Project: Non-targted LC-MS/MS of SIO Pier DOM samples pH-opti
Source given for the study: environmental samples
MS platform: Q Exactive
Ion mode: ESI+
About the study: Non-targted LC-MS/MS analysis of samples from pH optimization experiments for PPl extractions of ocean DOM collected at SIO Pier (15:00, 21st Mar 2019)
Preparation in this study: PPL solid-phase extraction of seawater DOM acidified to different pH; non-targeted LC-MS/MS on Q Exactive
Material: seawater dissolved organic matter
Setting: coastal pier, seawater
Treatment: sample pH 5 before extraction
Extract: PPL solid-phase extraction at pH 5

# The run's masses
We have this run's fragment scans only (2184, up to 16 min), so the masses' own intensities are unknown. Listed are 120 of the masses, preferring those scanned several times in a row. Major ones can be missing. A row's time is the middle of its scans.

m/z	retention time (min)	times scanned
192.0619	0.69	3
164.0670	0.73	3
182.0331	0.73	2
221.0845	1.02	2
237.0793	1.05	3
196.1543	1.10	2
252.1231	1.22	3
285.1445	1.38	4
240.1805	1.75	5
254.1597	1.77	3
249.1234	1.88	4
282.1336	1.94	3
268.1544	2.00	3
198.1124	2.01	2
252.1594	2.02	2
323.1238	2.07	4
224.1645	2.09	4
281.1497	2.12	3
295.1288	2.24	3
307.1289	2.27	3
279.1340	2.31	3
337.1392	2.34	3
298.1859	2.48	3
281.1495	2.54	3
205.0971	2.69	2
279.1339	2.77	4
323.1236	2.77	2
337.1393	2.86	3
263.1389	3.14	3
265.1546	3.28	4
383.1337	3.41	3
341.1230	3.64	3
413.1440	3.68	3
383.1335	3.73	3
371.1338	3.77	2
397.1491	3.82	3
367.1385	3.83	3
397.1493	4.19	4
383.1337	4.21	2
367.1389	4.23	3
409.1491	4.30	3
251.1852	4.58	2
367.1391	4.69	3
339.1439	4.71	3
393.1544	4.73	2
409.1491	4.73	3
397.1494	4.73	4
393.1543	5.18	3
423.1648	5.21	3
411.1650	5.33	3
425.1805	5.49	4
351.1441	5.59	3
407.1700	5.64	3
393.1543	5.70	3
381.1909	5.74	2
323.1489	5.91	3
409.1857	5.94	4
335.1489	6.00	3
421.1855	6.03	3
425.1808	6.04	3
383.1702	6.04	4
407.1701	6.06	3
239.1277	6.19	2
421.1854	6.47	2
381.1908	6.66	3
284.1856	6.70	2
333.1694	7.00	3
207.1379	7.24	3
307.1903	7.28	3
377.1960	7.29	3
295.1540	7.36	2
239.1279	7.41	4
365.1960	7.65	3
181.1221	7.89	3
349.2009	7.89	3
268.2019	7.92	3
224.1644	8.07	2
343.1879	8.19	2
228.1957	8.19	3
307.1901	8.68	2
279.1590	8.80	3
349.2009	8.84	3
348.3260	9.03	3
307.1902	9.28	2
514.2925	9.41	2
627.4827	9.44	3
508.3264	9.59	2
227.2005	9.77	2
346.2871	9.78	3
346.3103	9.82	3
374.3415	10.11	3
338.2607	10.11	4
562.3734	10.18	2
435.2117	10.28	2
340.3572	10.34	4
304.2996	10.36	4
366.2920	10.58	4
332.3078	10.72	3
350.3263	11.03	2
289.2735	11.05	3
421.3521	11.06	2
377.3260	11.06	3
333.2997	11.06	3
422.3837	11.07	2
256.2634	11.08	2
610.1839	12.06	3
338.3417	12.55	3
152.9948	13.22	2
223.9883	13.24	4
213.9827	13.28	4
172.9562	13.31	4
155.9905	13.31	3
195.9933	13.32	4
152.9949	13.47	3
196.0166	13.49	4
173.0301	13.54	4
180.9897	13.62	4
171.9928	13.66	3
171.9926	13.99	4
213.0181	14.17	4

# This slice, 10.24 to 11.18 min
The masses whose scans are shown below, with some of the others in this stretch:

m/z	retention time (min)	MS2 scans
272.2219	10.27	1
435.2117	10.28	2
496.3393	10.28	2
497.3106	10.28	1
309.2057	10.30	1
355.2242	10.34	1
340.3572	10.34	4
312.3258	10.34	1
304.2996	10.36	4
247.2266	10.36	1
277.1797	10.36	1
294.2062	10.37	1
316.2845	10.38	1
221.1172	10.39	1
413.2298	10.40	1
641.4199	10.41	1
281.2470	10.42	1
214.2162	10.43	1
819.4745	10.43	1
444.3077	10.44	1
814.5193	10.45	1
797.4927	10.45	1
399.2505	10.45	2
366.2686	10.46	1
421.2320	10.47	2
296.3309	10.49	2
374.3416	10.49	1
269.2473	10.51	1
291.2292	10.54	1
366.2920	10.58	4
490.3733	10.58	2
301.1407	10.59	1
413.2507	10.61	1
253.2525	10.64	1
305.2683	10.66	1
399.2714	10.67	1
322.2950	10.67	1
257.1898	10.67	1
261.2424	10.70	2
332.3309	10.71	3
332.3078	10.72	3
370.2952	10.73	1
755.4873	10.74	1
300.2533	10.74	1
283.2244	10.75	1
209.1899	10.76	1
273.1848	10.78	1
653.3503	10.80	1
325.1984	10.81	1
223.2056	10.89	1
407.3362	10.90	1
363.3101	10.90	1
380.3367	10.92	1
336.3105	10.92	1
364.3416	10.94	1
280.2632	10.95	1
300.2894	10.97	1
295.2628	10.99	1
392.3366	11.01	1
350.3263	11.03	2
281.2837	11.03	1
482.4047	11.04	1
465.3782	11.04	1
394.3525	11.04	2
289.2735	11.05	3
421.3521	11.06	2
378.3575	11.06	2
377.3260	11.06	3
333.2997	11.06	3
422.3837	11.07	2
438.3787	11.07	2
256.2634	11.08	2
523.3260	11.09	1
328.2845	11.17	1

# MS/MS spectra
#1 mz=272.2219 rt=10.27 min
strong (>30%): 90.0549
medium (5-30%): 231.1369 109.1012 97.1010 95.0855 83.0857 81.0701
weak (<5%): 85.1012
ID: [M+H]+ of C15H29NO3; probably 2-(dodecanoylamino)propanoic acid, CCCCCCCCCCCC(=O)NC(C)C(=O)O or a near isomer. Estimated probability 0.80. Likely class: Carboxylic acids and derivatives.
Possible structures for C15H29NO3 [M+H]+ (probability):
2-(dodecanoylamino)propanoic acid, CCCCCCCCCCCC(=O)NC(C)C(=O)O 0.39
N-Dodecanoyl-N-methylglycine, CCCCCCCCCCCC(=O)N(C)CC(=O)O 0.17
none of these 0.44
Annotated peaks:
81.0701 = C6H9+ (C9H21NO3 lost)
83.0857 = C6H11+ (C9H19NO3 lost)
85.1012 = C6H13+ (C9H17NO3 lost)
90.0549 = C3H8NO2+ (C12H22O lost)
95.0855 = C7H11+ (C8H19NO3 lost)
97.1010 = C7H13+ (C8H17NO3 lost)
109.1012 = C8H13+ (C7H17NO3 lost)

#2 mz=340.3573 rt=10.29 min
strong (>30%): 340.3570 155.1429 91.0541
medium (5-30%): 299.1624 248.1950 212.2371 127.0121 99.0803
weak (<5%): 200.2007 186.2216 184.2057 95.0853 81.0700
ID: The ion is C22H46NO+. This scan alone may not settle the call. Estimated probability 0.96.
Annotated peaks:
81.0700 = C6H9+
95.0853 = C7H11+
99.0803 = C6H11O+
155.1429 = C10H19O+ (C12H27N lost)
184.2057 = C12H26N+ (C10H20O lost)
186.2216 = C12H28N+ (C10H18O lost)
200.2007 = C12H26NO+ (C10H20 lost)
212.2371 = C14H30N+ (C8H16O lost)
340.3570 = C22H46NO+ precursor

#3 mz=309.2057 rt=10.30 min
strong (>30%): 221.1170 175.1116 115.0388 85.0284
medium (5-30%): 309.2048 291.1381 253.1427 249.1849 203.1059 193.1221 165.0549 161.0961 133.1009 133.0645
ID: The ion is C18H29O4+. Estimated probability 1.00.
Annotated peaks:
85.0284 = C4H5O2+
115.0388 = C5H7O3+ (C13H22O lost)
133.0645 = C9H9O+ (C9H20O3 lost)
133.1009 = C10H13+ (C8H16O4 lost)
161.0961 = C11H13O+ (C7H16O3 lost)
165.0549 = C9H9O3+ (C9H20O lost)
175.1116 = C12H15O+ (C6H14O3 lost)
193.1221 = C12H17O2+ (C6H12O2 lost)
221.1170 = C13H17O3+ (C5H12O lost)
249.1849 = C16H25O2+ (C2H4O2 lost)
253.1427 = C14H21O4+ (C4H8 lost)
309.2048 = C18H29O4+ precursor

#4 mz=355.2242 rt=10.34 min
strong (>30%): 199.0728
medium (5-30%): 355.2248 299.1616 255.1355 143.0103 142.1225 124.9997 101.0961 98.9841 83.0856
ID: Ion C16H36O6P+, likely [M+H]+ of C16H35O6P; structure open. Estimated probability 0.99. Likely class: Organic phosphoric acids and derivatives.
Possible structures for C16H35O6P [M+H]+ (probability):
CCCCOCCOP(=O)(OCCCC)OCCOCCCC (in silico) 0.22
none of these 0.78
Annotated peaks:
83.0856 = C6H11+
98.9841 = H4O4P+
101.0961 = C6H13O+
124.9997 = C2H6O4P+
143.0103 = C2H8O5P+
199.0728 = C6H16O5P+ (C10H20O lost)
255.1355 = C10H24O5P+ (C6H12O lost)
299.1616 = C12H28O6P+ (C4H8 lost)
355.2248 = C16H36O6P+ precursor

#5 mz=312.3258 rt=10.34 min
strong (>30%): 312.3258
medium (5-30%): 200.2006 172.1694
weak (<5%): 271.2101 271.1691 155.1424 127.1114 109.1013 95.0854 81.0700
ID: The ion is C20H42NO+. Estimated probability 1.00.
Annotated peaks:
81.0700 = C6H9+
95.0854 = C7H11+
109.1013 = C8H13+
127.1114 = C8H15O+ (C12H27N lost)
155.1424 = C10H19O+ (C10H23N lost)
172.1694 = C10H22NO+ (C10H20 lost)
200.2006 = C12H26NO+ (C8H16 lost)
312.3258 = C20H42NO+ precursor

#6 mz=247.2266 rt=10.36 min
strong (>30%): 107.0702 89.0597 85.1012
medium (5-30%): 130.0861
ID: [M+H]+ of C14H30O3; a weak lead is 2-(2-decoxyethoxy)ethanol, CCCCCCCCCCOCCOCCO or something close to it. Estimated probability 0.60.
Annotated peaks:
85.1012 = C6H13+ (C8H18O3 lost)
107.0702 = C4H11O3+ (C10H20 lost)

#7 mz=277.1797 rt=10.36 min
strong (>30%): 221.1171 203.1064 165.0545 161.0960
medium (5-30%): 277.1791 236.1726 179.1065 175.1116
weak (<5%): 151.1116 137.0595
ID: The ion is C17H25O3+. Estimated probability 1.00.
Annotated peaks:
137.0595 = C8H9O2+ (C9H16O lost)
151.1116 = C10H15O+ (C7H10O2 lost)
161.0960 = C11H13O+ (C6H12O2 lost)
165.0545 = C9H9O3+ (C8H16 lost)
175.1116 = C12H15O+ (C5H10O2 lost)
179.1065 = C11H15O2+ (C6H10O lost)
203.1064 = C13H15O2+ (C4H10O lost)
221.1171 = C13H17O3+ (C4H8 lost)
277.1791 = C17H25O3+ precursor

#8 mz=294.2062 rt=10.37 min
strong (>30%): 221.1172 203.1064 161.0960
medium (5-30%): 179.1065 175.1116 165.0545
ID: The ion is C17H28NO3+. Estimated probability 1.00. Likely class: Benzene and substituted derivatives.
Annotated peaks:
161.0960 = C11H13O+ (C6H15NO2 lost)
165.0545 = C9H9O3+ (C8H19N lost)
175.1116 = C12H15O+ (C5H13NO2 lost)
179.1065 = C11H15O2+ (C6H13NO lost)
221.1172 = C13H17O3+ (C4H11N lost)

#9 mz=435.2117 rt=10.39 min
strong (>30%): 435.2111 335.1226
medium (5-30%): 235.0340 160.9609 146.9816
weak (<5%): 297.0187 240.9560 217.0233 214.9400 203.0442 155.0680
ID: Ion C18H37NaO8P+, likely [M+Na]+ of C18H37O8P; structure open. Estimated probability 0.94. Likely class: Organic phosphoric acids and derivatives.
Possible structures for C18H37O8P [M+Na]+ (probability):
bis(2-butoxyethyl) 2-(4-oxobutoxy)ethyl phosphate, CCCCOCCOP(=O)(OCCOCCCC)OCCOCCCC=O 0.22
CCCCOCCOP(=O)(OCCOCCCC)OCC(=O)OCCCC (in silico) 0.12
none of these 0.66
Annotated peaks:
146.9816 = C2H5NaO4P+
155.0680 = C6H12NaO3+
160.9609 = C2H3NaO5P+
203.0442 = C6H13NaO4P+
217.0233 = C6H11NaO5P+
235.0340 = C6H13NaO6P+
335.1226 = C12H25NaO7P+ (C6H12O lost)
435.2111 = C18H37NaO8P+ precursor

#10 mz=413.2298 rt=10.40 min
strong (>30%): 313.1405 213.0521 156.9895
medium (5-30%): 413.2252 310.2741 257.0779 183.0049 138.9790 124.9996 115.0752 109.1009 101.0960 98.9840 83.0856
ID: Ion C18H38O8P+, likely [M+H]+ of C18H37O8P; structure open. Estimated probability 0.94.
Possible structures for C18H37O8P [M+H]+ (probability):
CCCCOCCOP(=O)(OCCOCCCC)OCC(=O)OCCCC (in silico) 0.17
none of these 0.83
Annotated peaks:
83.0856 = C6H11+
98.9840 = H4O4P+
101.0960 = C6H13O+
109.1009 = C8H13+
115.0752 = C6H11O2+
124.9996 = C2H6O4P+
138.9790 = C2H4O5P+
156.9895 = C2H6O6P+
183.0049 = C4H8O6P+
213.0521 = C6H14O6P+
257.0779 = C8H18O7P+ (C10H20O lost)
313.1405 = C12H26O7P+ (C6H12O lost)
413.2252 = C18H38O8P+ precursor

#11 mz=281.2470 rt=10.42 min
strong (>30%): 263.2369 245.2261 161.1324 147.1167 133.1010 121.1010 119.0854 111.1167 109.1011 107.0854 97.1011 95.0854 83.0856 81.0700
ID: The ion is C18H33O2+. Estimated probability 1.00. Likely class: Fatty Acyls.
Annotated peaks:
81.0700 = C6H9+
83.0856 = C6H11+ (C12H22O2 lost)
95.0854 = C7H11+ (C11H22O2 lost)
97.1011 = C7H13+ (C11H20O2 lost)
107.0854 = C8H11+ (C10H22O2 lost)
109.1011 = C8H13+ (C10H20O2 lost)
111.1167 = C8H15+ (C10H18O2 lost)
119.0854 = C9H11+
121.1010 = C9H13+ (C9H20O2 lost)
133.1010 = C10H13+
147.1167 = C11H15+
245.2261 = C18H29+ (2 H2O lost)
263.2369 = C18H31O+ (H2O lost)

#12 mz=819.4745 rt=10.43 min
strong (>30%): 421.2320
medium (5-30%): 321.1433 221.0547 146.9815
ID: The ion is C36H78NaO14P2+. Estimated probability 0.99. Likely class: Organic phosphoric acids and derivatives.
Annotated peaks:
221.0547 = C6H15NaO5P+
321.1433 = C12H27NaO6P+
421.2320 = C18H39NaO7P+

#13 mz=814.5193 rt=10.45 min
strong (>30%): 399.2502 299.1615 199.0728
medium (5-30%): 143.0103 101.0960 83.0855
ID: Likely Tri(butoxyethyl)phosphate, CCCCOCCOP(=O)(OCCOCCCC)OCCOCCCC (C18H39O7P, [2M+NH4]+). Estimated probability 0.77. Likely class: Organic phosphoric acids and derivatives. Another ion of the same compound would help confirm this.
Annotated peaks:
83.0855 = C6H11+
101.0960 = C6H13O+
143.0103 = C2H8O5P+
199.0728 = C6H16O5P+
299.1615 = C12H28O6P+
399.2502 = C18H40O7P+

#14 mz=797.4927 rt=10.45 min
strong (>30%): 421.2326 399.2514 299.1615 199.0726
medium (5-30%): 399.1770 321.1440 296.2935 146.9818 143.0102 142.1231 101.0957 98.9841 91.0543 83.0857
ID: Elutes with scan 13, and together they fit one molecule, C18H39O7P, as [2M+NH4]+ there and [2M+H]+ here. The ion is then C36H79O14P2+.
Annotated peaks:
83.0857 = C6H11+
91.0543 = C7H7+
98.9841 = H4O4P+
101.0957 = C6H13O+
143.0102 = C2H8O5P+
199.0726 = C6H16O5P+
299.1615 = C12H28O6P+
399.1770 = C16H32O9P+

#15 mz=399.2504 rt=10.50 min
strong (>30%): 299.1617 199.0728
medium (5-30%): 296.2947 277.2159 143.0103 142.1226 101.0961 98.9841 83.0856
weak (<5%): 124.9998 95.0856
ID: Appears at about the same time as scan 13, and the two masses fit one molecule, C18H39O7P, as [2M+NH4]+ there and [M+H]+ here. Level 3: C18H39O7P | [M+H]+ | Tri(butoxyethyl)phosphate or isomer | CCCCOCCOP(=O)(OCCOCCCC)OCCOCCCC.
Annotated peaks:
83.0856 = C6H11+
98.9841 = H4O4P+
101.0961 = C6H13O+
124.9998 = C2H6O4P+
143.0103 = C2H8O5P+
199.0728 = C6H16O5P+
299.1617 = C12H28O6P+ (C6H12O lost)

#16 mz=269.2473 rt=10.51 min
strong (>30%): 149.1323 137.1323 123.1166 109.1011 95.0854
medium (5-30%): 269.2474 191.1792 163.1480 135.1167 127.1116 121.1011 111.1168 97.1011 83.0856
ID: Ion C17H33O2+, likely [M+H]+ of C17H32O2; structure open. Estimated probability 0.83.
Annotated peaks:
83.0856 = C6H11+ (C11H22O2 lost)
95.0854 = C7H11+ (C10H22O2 lost)
97.1011 = C7H13+ (C10H20O2 lost)
109.1011 = C8H13+ (C9H20O2 lost)
111.1168 = C8H15+ (C9H18O2 lost)
121.1011 = C9H13+
123.1166 = C9H15+ (C8H18O2 lost)
127.1116 = C8H15O+ (C9H18O lost)
135.1167 = C10H15+
137.1323 = C10H17+ (C7H16O2 lost)
191.1792 = C14H23+
269.2474 = C17H33O2+ precursor

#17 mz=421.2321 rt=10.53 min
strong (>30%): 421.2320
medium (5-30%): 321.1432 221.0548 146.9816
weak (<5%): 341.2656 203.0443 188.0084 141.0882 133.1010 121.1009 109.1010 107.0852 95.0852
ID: Ion C18H39NaO7P+, likely [M+Na]+ of C18H39O7P; structure open. Estimated probability 0.98. Likely class: Organic phosphoric acids and derivatives.
Possible structures for C18H39O7P [M+Na]+ (probability):
Tri(butoxyethyl)phosphate, CCCCOCCOP(=O)(OCCOCCCC)OCCOCCCC 0.17
none of these 0.83
Annotated peaks:
95.0852 = C7H11+
107.0852 = C8H11+
109.1010 = C8H13+
121.1009 = C9H13+
133.1010 = C10H13+
141.0882 = C6H14NaO2+
146.9816 = C2H5NaO4P+
203.0443 = C6H13NaO4P+
221.0548 = C6H15NaO5P+
321.1432 = C12H27NaO6P+ (C6H12O lost)
341.2656 = C18H38NaO4+ (HPO3 lost)
421.2320 = C18H39NaO7P+ precursor

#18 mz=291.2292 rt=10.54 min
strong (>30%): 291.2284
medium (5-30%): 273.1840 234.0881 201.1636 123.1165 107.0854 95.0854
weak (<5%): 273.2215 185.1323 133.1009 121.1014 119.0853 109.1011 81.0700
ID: Comes out with scan 16, and the two masses fit one molecule, C17H32O2, as [M+H]+ there and [M+Na]+ here. The ion is then C17H32NaO2+.

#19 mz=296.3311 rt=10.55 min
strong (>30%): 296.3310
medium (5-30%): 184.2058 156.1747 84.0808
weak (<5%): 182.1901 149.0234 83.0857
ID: The ion is C20H42N+. Estimated probability 1.00.
Annotated peaks:
83.0857 = C6H11+
84.0808 = C5H10N+
156.1747 = C10H22N+ (C10H20 lost)
182.1901 = C12H24N+ (C8H18 lost)
184.2058 = C12H26N+ (C8H16 lost)
296.3310 = C20H42N+ precursor

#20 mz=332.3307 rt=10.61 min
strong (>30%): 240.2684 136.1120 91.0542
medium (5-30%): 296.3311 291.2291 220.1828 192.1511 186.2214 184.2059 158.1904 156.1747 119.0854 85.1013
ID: The ion is C23H42N+. Estimated probability 1.00.
Annotated peaks:
85.1013 = C6H13+
91.0542 = C7H7+
119.0854 = C9H11+
136.1120 = C9H14N+ (C14H28 lost)
156.1747 = C10H22N+ (C13H20 lost)
158.1904 = C10H24N+ (C13H18 lost)
184.2059 = C12H26N+ (C11H16 lost)
186.2214 = C12H28N+ (C11H14 lost)
240.2684 = C16H34N+ (C7H8 lost)

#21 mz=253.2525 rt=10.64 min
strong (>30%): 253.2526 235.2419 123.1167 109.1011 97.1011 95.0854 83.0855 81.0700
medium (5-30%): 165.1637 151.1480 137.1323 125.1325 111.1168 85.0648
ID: The ion is C17H33O+. Estimated probability 1.00.
Possible structures for C17H34O2 [M+H-H2O]+ (probability):
5-hydroxyheptadecan-2-one, CCCCCCCCCCCCC(O)CCC(C)=O 0.18
2-hydroxyheptadecan-4-one, CCCCCCCCCCCCCC(=O)CC(C)O 0.05
none of these 0.77
Annotated peaks:
81.0700 = C6H9+ (C11H24O lost)
83.0855 = C6H11+ (C11H22O lost)
85.0648 = C5H9O+ (C12H24 lost)
95.0854 = C7H11+ (C10H22O lost)
97.1011 = C7H13+ (C10H20O lost)
109.1011 = C8H13+ (C9H20O lost)
111.1168 = C8H15+ (C9H18O lost)
123.1167 = C9H15+ (C8H18O lost)
125.1325 = C9H17+ (C8H16O lost)
137.1323 = C10H17+ (C7H16O lost)
151.1480 = C11H19+ (C6H14O lost)
165.1637 = C12H21+ (C5H12O lost)
235.2419 = C17H31+ (H2O lost)
253.2526 = C17H33O+ precursor

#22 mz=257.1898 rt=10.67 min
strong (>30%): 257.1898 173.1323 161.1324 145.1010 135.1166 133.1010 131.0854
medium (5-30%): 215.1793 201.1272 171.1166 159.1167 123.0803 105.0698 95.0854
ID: The ion is C18H25O+. Estimated probability 1.00.
Annotated peaks:
95.0854 = C7H11+ (C11H14O lost)
105.0698 = C8H9+ (C10H16O lost)
123.0803 = C8H11O+ (C10H14 lost)
131.0854 = C10H11+ (C8H14O lost)
133.1010 = C10H13+ (C8H12O lost)
135.1166 = C10H15+ (C8H10O lost)
145.1010 = C11H13+ (C7H12O lost)
159.1167 = C12H15+ (C6H10O lost)
161.1324 = C12H17+ (C6H8O lost)
171.1166 = C13H15+ (C5H10O lost)
173.1323 = C13H17+ (C5H8O lost)
201.1272 = C14H17O+ (C4H8 lost)
215.1793 = C16H23+ (C2H2O lost)
257.1898 = C18H25O+ precursor

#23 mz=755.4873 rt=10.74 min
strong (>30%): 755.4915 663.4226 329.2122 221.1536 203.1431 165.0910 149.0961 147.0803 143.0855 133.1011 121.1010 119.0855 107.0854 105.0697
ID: Small ions: 165.0910 C10H13O2+, 149.0961 C10H13O+, 143.0855 C11H11+, 133.1011 C10H13+, 121.1010 C9H13+, 119.0855 C9H11+, 107.0854 C8H11+, 105.0697 C8H9+. Formula: undetermined. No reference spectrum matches.

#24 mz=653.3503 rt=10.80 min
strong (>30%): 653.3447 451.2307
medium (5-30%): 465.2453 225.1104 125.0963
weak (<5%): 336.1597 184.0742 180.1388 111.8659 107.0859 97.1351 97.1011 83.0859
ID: Small ions: 125.0963 C8H13O+, 107.0859 C8H11+, 97.1011 C7H13+, 83.0859 C6H11+. Formula: undetermined. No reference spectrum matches.

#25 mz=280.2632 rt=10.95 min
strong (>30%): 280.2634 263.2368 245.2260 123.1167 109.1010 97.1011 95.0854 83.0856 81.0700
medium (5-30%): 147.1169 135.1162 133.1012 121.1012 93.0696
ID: Likely the lipid FA 18:2 amide (C18H33NO, [M+H]+). Estimated probability 0.79.
Annotated peaks:
81.0700 = C6H9+ (C12H25NO lost)
83.0856 = C6H11+ (C12H23NO lost)
93.0696 = C7H9+ (C11H25NO lost)
95.0854 = C7H11+ (C11H23NO lost)
97.1011 = C7H13+ (C11H21NO lost)
109.1010 = C8H13+ (C10H21NO lost)
121.1012 = C9H13+ (C9H21NO lost)
123.1167 = C9H15+ (C9H19NO lost)
133.1012 = C10H13+
135.1162 = C10H15+ (C8H19NO lost)
147.1169 = C11H15+
245.2260 = C18H29+ (H2O + NH3 lost)
263.2368 = C18H31O+ (NH3 lost)
280.2634 = C18H34NO+ precursor

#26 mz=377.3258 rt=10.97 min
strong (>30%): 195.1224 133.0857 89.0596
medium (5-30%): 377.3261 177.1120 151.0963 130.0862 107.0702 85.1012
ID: The ion is C21H45O5+. Estimated probability 1.00. Likely class: Organooxygen compounds.
Annotated peaks:
85.1012 = C6H13+
107.0702 = C4H11O3+
151.0963 = C6H15O4+
195.1224 = C8H19O5+ (C13H26 lost)
377.3261 = C21H45O5+ precursor

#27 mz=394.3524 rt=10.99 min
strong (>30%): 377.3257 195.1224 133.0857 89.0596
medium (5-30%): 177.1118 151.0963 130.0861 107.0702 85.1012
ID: Ion C21H48NO5+, likely [M+NH4]+ of C21H44O5; structure open. Estimated probability 0.96. Likely class: Organooxygen compounds.
Possible structures for C21H44O5 [M+NH4]+ (probability):
2-[2-[2-(2-tridecoxyethoxy)ethoxy]ethoxy]ethanol, CCCCCCCCCCCCCOCCOCCOCCOCCO 0.13
2-[2-[2-(2-tridecan-7-yloxyethoxy)ethoxy]ethoxy]ethanol, CCCCCCC(CCCCCC)OCCOCCOCCOCCO 0.06
CCCCCCCCCCCC(C)OCCOCCOCCOCCO (in silico) 0.04
none of these 0.77
Annotated peaks:
85.1012 = C6H13+
107.0702 = C4H11O3+
151.0963 = C6H15O4+
195.1224 = C8H19O5+ (C13H29N lost)
377.3257 = C21H45O5+ (NH3 lost)

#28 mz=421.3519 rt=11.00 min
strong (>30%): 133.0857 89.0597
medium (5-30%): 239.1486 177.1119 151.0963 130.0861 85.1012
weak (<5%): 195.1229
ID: Ion C23H49O6+, likely [M+H]+ of C23H48O6; structure open. Estimated probability 0.99. Likely class: Organooxygen compounds.
Annotated peaks:
85.1012 = C6H13+
151.0963 = C6H15O4+
195.1229 = C8H19O5+
239.1486 = C10H23O6+ (C13H26 lost)

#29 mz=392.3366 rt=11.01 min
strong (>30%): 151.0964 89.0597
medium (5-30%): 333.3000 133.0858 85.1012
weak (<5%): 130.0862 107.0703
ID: Ion formula probably C21H46NO5+. Estimated probability 0.67.
Possible structures for C21H42O5 [M+NH4]+ (probability):
CCCCCCCCCCCCCCOCCOCCOCCOC=O (in silico) 0.16
none of these 0.84
Annotated peaks:
85.1012 = C6H13+
107.0703 = C4H11O3+
151.0964 = C6H15O4+
333.3000 = C19H41O4+ (C2H5NO lost)

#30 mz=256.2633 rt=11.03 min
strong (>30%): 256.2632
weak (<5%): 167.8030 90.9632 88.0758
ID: Ion C16H34NO+, likely [M+H]+ of C16H33NO; structure open. Estimated probability 0.92.
Possible structures for C16H33NO [M+H]+ (probability):
Palmitamide, CCCCCCCCCCCCCCCC(N)=O 0.14
none of these 0.86
Annotated peaks:
88.0758 = C4H10NO+ (C12H24 lost)
256.2632 = C16H34NO+ precursor

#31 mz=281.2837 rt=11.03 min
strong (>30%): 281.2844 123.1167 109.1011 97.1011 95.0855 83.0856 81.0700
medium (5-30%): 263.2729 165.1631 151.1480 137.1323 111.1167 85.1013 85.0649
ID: The ion is C19H37O+. Estimated probability 1.00.
Annotated peaks:
81.0700 = C6H9+
83.0856 = C6H11+ (C13H26O lost)
85.0649 = C5H9O+ (C14H28 lost)
85.1013 = C6H13+ (C13H24O lost)
95.0855 = C7H11+ (C12H26O lost)
97.1011 = C7H13+ (C12H24O lost)
109.1011 = C8H13+ (C11H24O lost)
111.1167 = C8H15+ (C11H22O lost)
123.1167 = C9H15+ (C10H22O lost)
137.1323 = C10H17+ (C9H20O lost)
151.1480 = C11H19+ (C8H18O lost)
165.1631 = C12H21+ (C7H16O lost)
263.2729 = C19H35+ (H2O lost)
281.2844 = C19H37O+ precursor

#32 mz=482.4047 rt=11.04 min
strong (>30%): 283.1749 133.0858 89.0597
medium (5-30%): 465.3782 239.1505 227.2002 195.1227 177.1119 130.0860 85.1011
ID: Ion C25H56NO7+, likely [M+NH4]+ of C25H52O7; structure open. Estimated probability 0.91.
Possible structures for C25H52O7 [M+NH4]+ (probability):
CCCCCCCCCCCCCOCCOCCOCCOCCOCCOCCO 0.28
CCCCCCCCCCCC(C)OCCOCCOCCOCCOCCOCCO (in silico) 0.06
none of these 0.66
Annotated peaks:
85.1011 = C6H13+
195.1227 = C8H19O5+
227.2002 = C14H27O2+
283.1749 = C12H27O7+ (C13H29N lost)
465.3782 = C25H53O7+ (NH3 lost)

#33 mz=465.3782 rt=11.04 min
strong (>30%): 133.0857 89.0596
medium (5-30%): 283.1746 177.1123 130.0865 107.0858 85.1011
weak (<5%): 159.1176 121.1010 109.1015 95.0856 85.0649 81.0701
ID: Appears at about the same time as scan 32, and the two masses fit one molecule, C25H52O7, as [M+NH4]+ there and [M+H]+ here. So this ion is probably C25H53O7+.
Annotated peaks:
81.0701 = C6H9+
85.0649 = C5H9O+
85.1011 = C6H13+
95.0856 = C7H11+
107.0858 = C8H11+
109.1015 = C8H13+
121.1010 = C9H13+
159.1176 = C12H15+
283.1746 = C12H27O7+ (C13H26 lost)

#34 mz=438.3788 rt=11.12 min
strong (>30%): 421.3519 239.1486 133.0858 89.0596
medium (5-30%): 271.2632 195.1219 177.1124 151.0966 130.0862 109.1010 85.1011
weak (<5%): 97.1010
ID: Appears at about the same time as scan 28, and the two masses fit one molecule, C23H48O6, as [M+H]+ there and [M+NH4]+ here. The ion is then C23H52NO6+.
Annotated peaks:
85.1011 = C6H13+
97.1010 = C7H13+
109.1010 = C8H13+
151.0966 = C6H15O4+
195.1219 = C8H19O5+
239.1486 = C10H23O6+ (C13H29N lost)
421.3519 = C23H49O6+ (NH3 lost)

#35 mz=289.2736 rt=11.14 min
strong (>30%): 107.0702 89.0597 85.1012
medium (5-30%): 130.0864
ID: Ion C17H37O3+, likely [M+H]+ of C17H36O3; structure open. Estimated probability 0.97.
Annotated peaks:
85.1012 = C6H13+
107.0702 = C4H11O3+ (C13H26 lost)

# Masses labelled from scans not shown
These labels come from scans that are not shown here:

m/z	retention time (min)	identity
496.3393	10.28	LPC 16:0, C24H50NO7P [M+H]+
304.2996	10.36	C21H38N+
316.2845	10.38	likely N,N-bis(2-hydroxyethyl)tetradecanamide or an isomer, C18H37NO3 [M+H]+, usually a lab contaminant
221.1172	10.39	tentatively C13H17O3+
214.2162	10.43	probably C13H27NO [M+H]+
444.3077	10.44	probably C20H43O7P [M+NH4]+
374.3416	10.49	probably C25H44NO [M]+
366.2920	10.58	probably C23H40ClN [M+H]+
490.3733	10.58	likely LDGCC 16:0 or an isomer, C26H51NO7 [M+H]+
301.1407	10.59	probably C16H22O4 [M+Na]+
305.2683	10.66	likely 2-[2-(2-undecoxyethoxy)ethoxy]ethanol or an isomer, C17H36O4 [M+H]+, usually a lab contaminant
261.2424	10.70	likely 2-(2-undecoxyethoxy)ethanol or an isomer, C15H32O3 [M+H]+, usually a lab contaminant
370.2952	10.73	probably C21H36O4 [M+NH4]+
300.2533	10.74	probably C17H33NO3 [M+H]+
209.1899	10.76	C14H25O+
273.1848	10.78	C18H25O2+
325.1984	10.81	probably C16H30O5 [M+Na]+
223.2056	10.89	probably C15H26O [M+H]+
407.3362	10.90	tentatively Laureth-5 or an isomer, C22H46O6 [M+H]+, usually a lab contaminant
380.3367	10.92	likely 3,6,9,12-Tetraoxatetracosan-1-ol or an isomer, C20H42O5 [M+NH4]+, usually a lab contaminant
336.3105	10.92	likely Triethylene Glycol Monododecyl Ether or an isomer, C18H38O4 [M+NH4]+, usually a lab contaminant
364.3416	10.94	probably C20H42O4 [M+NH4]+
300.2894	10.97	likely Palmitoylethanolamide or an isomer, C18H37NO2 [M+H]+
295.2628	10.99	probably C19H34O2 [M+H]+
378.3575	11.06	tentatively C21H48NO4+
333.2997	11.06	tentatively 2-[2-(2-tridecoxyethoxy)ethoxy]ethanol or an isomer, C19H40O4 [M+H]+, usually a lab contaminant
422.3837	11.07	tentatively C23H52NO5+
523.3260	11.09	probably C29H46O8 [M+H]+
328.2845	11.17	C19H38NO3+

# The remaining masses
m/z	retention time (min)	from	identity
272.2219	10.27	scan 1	likely 2-(dodecanoylamino)propanoic acid or an isomer, C15H29NO3 [M+H]+
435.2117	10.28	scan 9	probably C18H37O8P [M+Na]+
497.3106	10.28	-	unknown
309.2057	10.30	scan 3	C18H29O4+
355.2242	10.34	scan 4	probably C16H35O6P [M+H]+
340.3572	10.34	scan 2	probably C22H46NO+
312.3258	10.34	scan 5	C20H42NO+
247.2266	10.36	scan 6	tentatively 2-(2-decoxyethoxy)ethanol or an isomer, C14H30O3 [M+H]+, usually a lab contaminant
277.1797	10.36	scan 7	C17H25O3+
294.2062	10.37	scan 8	C17H28NO3+
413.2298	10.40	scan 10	probably C18H37O8P [M+H]+
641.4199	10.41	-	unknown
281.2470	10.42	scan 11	C18H33O2+
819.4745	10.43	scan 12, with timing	probably [2M+Na]+ of the molecule that gives 814.5193 (likely Tri(butoxyethyl)phosphate), usually a lab contaminant
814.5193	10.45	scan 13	likely Tri(butoxyethyl)phosphate, C18H39O7P [2M+NH4]+, usually a lab contaminant
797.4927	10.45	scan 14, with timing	probably [2M+H]+ of the molecule that gives 814.5193 (likely Tri(butoxyethyl)phosphate), usually a lab contaminant
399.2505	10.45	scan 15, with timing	probably [M+H]+ of the molecule that gives 814.5193 (likely Tri(butoxyethyl)phosphate), usually a lab contaminant
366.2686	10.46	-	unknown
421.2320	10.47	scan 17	probably C18H39O7P [M+Na]+
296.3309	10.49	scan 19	C20H42N+
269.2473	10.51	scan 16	probably C17H32O2 [M+H]+
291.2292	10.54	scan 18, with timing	probably [M+Na]+ of the molecule that gives 269.2473 (C17H32O2)
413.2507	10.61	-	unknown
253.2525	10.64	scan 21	C17H33O+
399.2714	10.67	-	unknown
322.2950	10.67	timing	probably [M+NH4]+ of the molecule that gives 305.2683 (likely 2-[2-(2-undecoxyethoxy)ethoxy]ethanol or an isomer), usually a lab contaminant
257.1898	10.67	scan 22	C18H25O+
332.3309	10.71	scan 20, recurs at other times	C23H42N+ (perhaps background, or a peak's tail)
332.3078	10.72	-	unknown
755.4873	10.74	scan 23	unknown
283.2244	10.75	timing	probably [M+Na]+ of the molecule that gives 261.2424 (likely 2-(2-undecoxyethoxy)ethanol or an isomer), usually a lab contaminant
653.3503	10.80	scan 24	unknown
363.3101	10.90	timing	probably [M+H]+ of the molecule that gives 380.3367 (likely 3,6,9,12-Tetraoxatetracosan-1-ol or an isomer), usually a lab contaminant
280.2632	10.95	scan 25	likely FA 18:2 amide, C18H33NO [M+H]+
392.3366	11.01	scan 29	tentatively C21H46NO5+
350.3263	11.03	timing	probably [M+NH4]+ of the molecule that gives 333.2997 (tentatively 2-[2-(2-tridecoxyethoxy)ethoxy]ethanol or an isomer), usually a lab contaminant
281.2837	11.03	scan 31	C19H37O+
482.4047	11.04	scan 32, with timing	probably [M+NH4]+ of the molecule that gives 465.3782 (C25H52O7), in a PEG-type series, so probably a contaminant
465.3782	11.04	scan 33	probably C25H52O7 [M+H]+, in a PEG-type series, so probably a contaminant
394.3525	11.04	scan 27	probably C21H44O5 [M+NH4]+
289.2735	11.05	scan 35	probably C17H36O3 [M+H]+, in a PEG-type series, so probably a contaminant
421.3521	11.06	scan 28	probably C23H48O6 [M+H]+, in a PEG-type series, so probably a contaminant
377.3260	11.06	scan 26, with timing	probably [M+H]+ of the molecule that gives 394.3525 (C21H44O5)
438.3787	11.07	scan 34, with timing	probably [M+NH4]+ of the molecule that gives 421.3521 (C23H48O6), in a PEG-type series, so probably a contaminant
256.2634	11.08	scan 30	probably C16H33NO [M+H]+

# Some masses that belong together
- At 10.45 min, 4 masses probably come from one molecule, likely Tri(butoxyethyl)phosphate (C18H39O7P), usually a lab contaminant: 814.5193 [2M+NH4]+, 399.2505 [M+H]+, 797.4927 [2M+H]+ and 819.4745 [2M+Na]+.
- At 10.51 min, 2 masses probably come from one molecule, C17H32O2: 269.2473 [M+H]+ and 291.2292 [M+Na]+.
- At 10.66 min, 2 masses probably come from one molecule, likely 2-[2-(2-undecoxyethoxy)ethoxy]ethanol or an isomer (C17H36O4), usually a lab contaminant: 305.2683 [M+H]+ and 322.2950 [M+NH4]+.
- At 10.70 min, 2 masses probably come from one molecule, likely 2-(2-undecoxyethoxy)ethanol or an isomer (C15H32O3), usually a lab contaminant: 261.2424 [M+H]+ and 283.2244 [M+Na]+.
- At 10.92 min, 2 masses probably come from one molecule, likely 3,6,9,12-Tetraoxatetracosan-1-ol or an isomer (C20H42O5), usually a lab contaminant: 380.3367 [M+NH4]+ and 363.3101 [M+H]+.
- At 11.04 min, 2 masses probably come from one molecule, C25H52O7, in a PEG-type series, so probably a contaminant: 465.3782 [M+H]+ and 482.4047 [M+NH4]+.
- At 11.04 min, 2 masses probably come from one molecule, C21H44O5: 394.3525 [M+NH4]+ and 377.3260 [M+H]+.
- At 11.06 min, 2 masses probably come from one molecule, C23H48O6, in a PEG-type series, so probably a contaminant: 421.3521 [M+H]+ and 438.3787 [M+NH4]+.
- At 11.06 min, 2 masses probably come from one molecule, tentatively 2-[2-(2-tridecoxyethoxy)ethoxy]ethanol or an isomer (C19H40O4), usually a lab contaminant: 333.2997 [M+H]+ and 350.3263 [M+NH4]+.